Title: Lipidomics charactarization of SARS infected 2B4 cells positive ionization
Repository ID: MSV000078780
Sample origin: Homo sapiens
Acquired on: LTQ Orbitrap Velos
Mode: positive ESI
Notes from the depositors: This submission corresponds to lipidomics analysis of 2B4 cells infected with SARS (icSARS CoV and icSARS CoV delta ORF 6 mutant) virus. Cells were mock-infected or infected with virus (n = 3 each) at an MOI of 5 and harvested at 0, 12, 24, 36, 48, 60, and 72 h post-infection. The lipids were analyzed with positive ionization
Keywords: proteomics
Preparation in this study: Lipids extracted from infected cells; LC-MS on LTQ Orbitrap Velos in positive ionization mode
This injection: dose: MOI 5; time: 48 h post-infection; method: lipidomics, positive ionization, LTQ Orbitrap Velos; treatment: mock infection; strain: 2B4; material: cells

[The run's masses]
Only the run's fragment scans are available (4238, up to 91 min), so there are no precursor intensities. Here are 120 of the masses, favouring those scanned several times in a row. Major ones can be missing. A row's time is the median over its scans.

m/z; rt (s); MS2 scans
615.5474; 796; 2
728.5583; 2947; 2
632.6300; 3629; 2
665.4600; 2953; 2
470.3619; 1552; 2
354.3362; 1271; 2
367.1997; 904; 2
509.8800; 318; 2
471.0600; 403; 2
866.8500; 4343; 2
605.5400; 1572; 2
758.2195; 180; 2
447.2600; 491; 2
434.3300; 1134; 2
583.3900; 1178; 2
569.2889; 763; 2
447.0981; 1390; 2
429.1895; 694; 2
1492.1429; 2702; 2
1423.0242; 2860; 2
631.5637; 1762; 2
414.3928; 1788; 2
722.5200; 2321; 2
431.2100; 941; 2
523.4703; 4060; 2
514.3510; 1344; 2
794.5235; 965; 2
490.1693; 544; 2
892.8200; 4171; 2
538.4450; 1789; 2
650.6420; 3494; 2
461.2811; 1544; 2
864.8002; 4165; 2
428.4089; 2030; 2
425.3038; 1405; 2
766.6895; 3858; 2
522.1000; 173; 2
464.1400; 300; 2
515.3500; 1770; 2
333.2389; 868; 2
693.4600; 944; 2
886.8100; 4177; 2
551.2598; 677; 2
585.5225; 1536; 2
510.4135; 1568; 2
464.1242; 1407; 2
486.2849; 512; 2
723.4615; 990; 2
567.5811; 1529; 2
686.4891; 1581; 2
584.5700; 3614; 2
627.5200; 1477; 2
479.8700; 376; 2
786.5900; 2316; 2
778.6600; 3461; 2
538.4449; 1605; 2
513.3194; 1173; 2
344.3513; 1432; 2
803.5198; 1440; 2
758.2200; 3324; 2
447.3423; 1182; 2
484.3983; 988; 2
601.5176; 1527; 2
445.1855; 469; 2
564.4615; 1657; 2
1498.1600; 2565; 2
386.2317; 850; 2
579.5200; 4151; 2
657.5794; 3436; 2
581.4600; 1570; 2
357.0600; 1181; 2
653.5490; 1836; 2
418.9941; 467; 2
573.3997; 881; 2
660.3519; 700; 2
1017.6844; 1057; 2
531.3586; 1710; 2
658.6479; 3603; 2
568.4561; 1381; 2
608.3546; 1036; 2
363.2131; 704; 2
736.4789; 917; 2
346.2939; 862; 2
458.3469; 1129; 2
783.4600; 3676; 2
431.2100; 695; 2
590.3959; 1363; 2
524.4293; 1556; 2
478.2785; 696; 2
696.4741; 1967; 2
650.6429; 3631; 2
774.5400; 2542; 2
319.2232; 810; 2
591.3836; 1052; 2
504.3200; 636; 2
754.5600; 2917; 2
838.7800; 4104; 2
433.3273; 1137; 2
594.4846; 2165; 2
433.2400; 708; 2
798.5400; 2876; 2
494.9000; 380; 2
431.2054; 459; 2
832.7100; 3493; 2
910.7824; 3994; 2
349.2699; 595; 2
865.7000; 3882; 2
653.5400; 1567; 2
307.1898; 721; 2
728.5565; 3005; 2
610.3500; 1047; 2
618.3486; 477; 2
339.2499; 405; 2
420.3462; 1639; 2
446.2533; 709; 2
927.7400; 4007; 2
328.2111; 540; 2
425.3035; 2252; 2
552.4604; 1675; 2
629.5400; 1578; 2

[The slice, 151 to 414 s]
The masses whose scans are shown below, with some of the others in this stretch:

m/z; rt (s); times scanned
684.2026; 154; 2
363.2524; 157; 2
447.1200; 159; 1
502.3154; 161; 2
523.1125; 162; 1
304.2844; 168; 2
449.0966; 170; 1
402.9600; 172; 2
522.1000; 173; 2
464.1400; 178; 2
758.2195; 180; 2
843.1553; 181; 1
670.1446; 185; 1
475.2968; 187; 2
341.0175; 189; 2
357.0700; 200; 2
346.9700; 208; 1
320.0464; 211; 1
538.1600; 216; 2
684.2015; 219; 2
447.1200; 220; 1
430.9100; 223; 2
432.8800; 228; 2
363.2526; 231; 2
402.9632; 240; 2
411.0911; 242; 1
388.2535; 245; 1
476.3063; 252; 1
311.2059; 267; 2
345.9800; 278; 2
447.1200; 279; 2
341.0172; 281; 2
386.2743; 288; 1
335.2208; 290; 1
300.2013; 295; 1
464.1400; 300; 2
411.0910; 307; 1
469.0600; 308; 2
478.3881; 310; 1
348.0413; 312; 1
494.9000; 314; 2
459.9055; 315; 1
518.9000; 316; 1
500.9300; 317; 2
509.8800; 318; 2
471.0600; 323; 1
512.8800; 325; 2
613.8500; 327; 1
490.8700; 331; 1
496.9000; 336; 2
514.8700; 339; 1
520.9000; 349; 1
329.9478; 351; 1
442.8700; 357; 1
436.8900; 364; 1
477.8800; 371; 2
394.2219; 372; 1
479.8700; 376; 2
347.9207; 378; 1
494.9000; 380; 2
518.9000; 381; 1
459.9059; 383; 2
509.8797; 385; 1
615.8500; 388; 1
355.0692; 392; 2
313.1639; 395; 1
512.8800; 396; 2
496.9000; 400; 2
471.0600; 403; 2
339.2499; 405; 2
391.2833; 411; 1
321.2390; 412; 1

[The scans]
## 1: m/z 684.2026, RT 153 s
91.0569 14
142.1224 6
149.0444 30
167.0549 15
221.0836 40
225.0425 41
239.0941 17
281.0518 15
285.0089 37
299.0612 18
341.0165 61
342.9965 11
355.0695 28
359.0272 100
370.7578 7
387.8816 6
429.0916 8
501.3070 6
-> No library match. Formula: undetermined. Small ions: 149.0444 C5H9O5+, 142.1224 C8H16NO+.

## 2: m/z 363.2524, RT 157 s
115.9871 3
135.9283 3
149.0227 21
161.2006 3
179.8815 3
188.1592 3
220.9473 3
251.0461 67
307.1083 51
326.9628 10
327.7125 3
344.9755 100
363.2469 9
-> Best ion formula, uncertain: C22H35O4+. Some main peaks are unassigned, so the spectrum may be mixed.

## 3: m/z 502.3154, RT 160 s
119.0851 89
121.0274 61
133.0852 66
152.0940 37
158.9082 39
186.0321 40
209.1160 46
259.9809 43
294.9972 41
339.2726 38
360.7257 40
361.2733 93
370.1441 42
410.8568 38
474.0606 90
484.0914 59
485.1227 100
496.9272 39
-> Best ion formula, uncertain: C29H44NO6+. This scan alone may not settle the call.

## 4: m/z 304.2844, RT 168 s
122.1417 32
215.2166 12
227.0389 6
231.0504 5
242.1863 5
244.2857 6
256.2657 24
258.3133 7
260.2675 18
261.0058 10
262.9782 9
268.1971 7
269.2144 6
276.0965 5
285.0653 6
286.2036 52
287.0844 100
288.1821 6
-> Ion formula C17H38NO3+; adduct and structure open. This scan alone may not settle the call. Some main peaks are unassigned, so the spectrum may be mixed.

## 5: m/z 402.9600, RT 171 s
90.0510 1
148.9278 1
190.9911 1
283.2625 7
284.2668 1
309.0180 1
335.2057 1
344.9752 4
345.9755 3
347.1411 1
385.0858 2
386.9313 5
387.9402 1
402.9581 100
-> Likely inorganic or metal-containing ion. This scan alone may not settle the call.

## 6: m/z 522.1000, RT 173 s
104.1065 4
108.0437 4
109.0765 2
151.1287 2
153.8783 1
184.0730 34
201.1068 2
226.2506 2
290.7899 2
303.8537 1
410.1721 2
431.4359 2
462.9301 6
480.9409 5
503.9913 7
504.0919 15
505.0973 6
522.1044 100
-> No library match. Formula: undetermined. Small ions: 109.0765 C6H9N2+, 104.1065 C5H14NO+.

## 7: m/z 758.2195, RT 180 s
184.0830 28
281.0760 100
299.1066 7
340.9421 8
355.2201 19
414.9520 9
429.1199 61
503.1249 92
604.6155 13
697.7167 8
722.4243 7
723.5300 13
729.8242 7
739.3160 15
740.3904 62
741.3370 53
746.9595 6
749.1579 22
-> Likely siloxane background ion. This scan alone may not settle the call.

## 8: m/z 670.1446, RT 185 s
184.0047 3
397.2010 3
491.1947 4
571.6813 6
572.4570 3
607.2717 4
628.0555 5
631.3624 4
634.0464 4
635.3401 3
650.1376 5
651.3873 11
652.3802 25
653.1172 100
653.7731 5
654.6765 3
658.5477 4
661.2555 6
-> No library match. Candidate ion formulas, none certain: C25H31ClF2N3O14+ 0.19; C24H31F2N3O15P+ 0.15; C30H35BrF2NO9+ 0.14. Precursor loses NH3 to 653.1172.

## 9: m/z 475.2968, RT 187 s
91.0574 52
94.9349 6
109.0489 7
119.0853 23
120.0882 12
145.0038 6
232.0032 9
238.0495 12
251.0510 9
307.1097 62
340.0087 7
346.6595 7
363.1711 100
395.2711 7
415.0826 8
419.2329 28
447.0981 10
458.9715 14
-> Best ion formula, uncertain: C28H44O4P+.
Fragment ions: 119.0853: C9H11+; 145.0038: C5H6O3P+; 307.1097: C16H20O4P+; 363.1711: C20H28O4P+; 395.2711: C23H40O3P+ loss of C5H4O; 419.2329: C24H36O4P+ loss of C4H8
Ranked candidates for C28H43O4P [M+H]+: CC(C)(C)CC(C)(C)c1ccc(OP(=O)(O)Oc2ccc(C(C)(C)CC(C)(C)C)cc2)cc1: 12%; bis(2,4-ditert-butylphenyl) hydrogen phosphate, CC(C)(C)c1ccc(OP(=O)(O)Oc2ccc(C(C)(C)C)cc2C(C)(C)C)c(C(C)(C)C)c1: 8%; something else: 80%

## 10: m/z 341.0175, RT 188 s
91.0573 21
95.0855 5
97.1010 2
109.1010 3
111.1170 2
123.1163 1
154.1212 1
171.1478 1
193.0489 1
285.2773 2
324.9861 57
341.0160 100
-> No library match. Candidate ion formulas, none certain: C14H14ClN2O2S2+ 0.15. Small ions: 95.0855 C7H11+.

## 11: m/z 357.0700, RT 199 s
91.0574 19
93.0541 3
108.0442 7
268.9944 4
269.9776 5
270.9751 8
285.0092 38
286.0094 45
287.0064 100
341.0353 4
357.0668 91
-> Likely inorganic or metal-containing ion. This scan alone may not settle the call.

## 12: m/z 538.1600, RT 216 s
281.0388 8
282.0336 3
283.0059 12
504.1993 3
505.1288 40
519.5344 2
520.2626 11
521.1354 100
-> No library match. Candidate ion formulas, none certain: C25H29N3NaO7S+ 0.82. The first would be C25H29N3O7S as [M+Na]+. Precursor loses NH3 to 521.1354.

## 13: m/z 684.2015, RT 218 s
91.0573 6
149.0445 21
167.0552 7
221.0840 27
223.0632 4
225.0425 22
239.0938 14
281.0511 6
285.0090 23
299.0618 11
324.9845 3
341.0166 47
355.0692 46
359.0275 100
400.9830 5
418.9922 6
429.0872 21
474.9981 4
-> Likely siloxane background ion.

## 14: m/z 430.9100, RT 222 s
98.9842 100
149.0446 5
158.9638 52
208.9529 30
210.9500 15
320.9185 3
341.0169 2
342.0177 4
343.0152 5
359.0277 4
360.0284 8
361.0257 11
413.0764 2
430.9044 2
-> Likely salt cluster ion.

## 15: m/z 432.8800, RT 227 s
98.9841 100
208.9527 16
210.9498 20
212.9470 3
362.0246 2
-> Likely inorganic or metal-containing ion.

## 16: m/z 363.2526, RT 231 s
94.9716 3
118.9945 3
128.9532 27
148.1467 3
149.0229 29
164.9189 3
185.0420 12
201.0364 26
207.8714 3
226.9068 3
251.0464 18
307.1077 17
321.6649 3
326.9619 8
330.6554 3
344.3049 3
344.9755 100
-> Best ion formula, uncertain: C22H35O4+.

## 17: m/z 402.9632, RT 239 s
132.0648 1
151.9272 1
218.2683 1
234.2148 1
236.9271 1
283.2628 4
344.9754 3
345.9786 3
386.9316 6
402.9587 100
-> Likely inorganic or metal-containing ion. This scan alone may not settle the call.

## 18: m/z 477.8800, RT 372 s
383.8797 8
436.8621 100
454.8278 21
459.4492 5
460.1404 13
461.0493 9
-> Likely inorganic or metal-containing ion. This scan alone may not settle the call.

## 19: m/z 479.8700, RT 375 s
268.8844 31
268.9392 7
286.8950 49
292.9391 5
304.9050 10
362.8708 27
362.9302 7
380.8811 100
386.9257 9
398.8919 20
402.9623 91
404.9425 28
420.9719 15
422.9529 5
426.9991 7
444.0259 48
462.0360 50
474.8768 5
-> Likely inorganic or metal-containing ion.

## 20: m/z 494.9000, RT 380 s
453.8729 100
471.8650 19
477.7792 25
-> Likely inorganic or metal-containing ion. This scan alone may not settle the call.

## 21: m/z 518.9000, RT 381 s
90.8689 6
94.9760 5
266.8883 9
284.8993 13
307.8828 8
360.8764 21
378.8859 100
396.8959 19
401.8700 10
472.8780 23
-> Likely inorganic or metal-containing ion.

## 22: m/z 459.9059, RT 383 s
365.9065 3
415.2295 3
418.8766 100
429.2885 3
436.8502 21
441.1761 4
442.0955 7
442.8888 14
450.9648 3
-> Likely inorganic or metal-containing ion. This scan alone may not settle the call.

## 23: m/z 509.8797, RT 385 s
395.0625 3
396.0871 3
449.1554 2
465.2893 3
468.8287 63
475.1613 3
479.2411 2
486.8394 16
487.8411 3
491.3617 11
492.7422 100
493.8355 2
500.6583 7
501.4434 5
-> Likely inorganic or metal-containing ion. This scan alone may not settle the call.

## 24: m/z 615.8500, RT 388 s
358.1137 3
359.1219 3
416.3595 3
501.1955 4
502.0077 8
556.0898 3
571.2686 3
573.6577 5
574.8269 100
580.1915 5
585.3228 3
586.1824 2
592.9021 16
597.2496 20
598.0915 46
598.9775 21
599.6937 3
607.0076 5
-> Likely inorganic or metal-containing ion. This scan alone may not settle the call.

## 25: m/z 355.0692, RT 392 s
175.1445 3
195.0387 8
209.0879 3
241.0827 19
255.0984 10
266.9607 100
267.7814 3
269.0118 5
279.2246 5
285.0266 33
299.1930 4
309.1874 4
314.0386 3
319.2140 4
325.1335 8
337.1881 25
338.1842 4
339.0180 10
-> Likely siloxane background ion. This scan alone may not settle the call.

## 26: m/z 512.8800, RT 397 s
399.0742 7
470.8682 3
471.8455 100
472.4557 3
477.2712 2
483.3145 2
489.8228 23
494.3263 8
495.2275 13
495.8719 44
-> Likely inorganic or metal-containing ion.

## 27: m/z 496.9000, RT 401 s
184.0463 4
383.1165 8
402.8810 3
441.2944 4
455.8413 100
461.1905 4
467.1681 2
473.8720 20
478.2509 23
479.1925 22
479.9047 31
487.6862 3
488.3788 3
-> Likely inorganic or metal-containing ion. This scan alone may not settle the call.

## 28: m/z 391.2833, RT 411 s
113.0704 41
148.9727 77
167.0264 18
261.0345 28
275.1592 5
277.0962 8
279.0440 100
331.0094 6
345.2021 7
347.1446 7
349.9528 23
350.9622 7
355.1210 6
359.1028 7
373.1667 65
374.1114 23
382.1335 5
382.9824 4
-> Best ion formula, uncertain: C24H39O4+. This scan alone may not settle the call. Some main peaks are unassigned, so the spectrum may be mixed.

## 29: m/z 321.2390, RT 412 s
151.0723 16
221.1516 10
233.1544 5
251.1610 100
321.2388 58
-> Best ion formula, uncertain: C18H34NaO3+.
Fragment ions: 151.0723: C7H12NaO2+; 221.1516: C12H22NaO2+; 251.1610: C13H24NaO3+ loss of C5H10; 321.2388: C18H34NaO3+ precursor

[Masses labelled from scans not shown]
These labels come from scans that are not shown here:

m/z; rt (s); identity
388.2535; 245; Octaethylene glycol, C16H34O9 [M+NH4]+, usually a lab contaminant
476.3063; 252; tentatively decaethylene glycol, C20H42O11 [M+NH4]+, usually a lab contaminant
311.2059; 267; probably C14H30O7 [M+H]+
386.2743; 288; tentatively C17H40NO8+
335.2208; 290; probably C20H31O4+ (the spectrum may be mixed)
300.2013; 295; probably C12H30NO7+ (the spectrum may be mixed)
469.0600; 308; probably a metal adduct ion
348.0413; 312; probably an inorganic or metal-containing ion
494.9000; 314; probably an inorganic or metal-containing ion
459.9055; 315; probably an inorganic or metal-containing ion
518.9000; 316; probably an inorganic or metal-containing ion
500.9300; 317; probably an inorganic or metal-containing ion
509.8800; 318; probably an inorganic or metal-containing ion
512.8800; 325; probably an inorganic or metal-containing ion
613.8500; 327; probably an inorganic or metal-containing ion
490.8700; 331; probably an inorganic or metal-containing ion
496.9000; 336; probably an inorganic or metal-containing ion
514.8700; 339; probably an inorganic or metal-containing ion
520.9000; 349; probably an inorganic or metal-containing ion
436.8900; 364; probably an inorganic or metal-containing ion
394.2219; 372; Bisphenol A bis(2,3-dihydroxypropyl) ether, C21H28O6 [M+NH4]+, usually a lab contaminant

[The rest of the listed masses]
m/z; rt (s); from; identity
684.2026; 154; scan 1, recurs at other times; unlabelled (perhaps background, or a peak's tail)
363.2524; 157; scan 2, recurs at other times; tentatively C22H35O4+ (the spectrum may be mixed) (perhaps background, or a peak's tail)
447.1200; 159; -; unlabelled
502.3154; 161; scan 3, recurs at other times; tentatively C29H44NO6+ (perhaps background, or a peak's tail)
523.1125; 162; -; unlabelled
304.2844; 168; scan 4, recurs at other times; probably C17H38NO3+ (the spectrum may be mixed) (perhaps background, or a peak's tail)
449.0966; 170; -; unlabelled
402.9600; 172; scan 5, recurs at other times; probably an inorganic or metal-containing ion (perhaps background, or a peak's tail)
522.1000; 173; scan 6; unlabelled
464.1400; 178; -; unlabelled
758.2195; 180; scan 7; probably a siloxane background ion
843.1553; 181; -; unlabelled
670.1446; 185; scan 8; unlabelled
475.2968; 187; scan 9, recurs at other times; tentatively C28H44O4P+ (perhaps background, or a peak's tail)
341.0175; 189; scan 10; unlabelled
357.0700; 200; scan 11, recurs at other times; probably an inorganic or metal-containing ion (perhaps background, or a peak's tail)
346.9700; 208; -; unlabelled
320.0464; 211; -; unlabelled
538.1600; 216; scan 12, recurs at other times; unlabelled (perhaps background, or a peak's tail)
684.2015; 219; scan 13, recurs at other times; probably a siloxane background ion (perhaps background, or a peak's tail)
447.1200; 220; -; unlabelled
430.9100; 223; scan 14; probably a salt cluster ion
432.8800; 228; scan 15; probably an inorganic or metal-containing ion
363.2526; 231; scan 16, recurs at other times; tentatively C22H35O4+ (perhaps background, or a peak's tail)
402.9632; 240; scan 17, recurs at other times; probably an inorganic or metal-containing ion (perhaps background, or a peak's tail)
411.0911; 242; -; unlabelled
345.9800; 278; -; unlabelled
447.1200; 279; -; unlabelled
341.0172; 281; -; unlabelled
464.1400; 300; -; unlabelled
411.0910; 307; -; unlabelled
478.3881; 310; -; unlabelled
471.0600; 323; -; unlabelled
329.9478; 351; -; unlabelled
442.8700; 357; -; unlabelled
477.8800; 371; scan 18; probably an inorganic or metal-containing ion
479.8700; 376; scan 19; probably an inorganic or metal-containing ion
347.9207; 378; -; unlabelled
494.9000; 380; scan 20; probably an inorganic or metal-containing ion
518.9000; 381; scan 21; probably an inorganic or metal-containing ion
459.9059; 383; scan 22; probably an inorganic or metal-containing ion
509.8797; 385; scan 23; probably an inorganic or metal-containing ion
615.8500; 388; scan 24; probably an inorganic or metal-containing ion
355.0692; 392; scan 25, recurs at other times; probably a siloxane background ion (perhaps background, or a peak's tail)
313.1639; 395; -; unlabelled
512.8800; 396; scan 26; probably an inorganic or metal-containing ion
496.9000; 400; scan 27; probably an inorganic or metal-containing ion
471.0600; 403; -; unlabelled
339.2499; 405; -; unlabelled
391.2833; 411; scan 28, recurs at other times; tentatively C24H39O4+ (the spectrum may be mixed) (perhaps background, or a peak's tail)
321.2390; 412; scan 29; tentatively C18H34NaO3+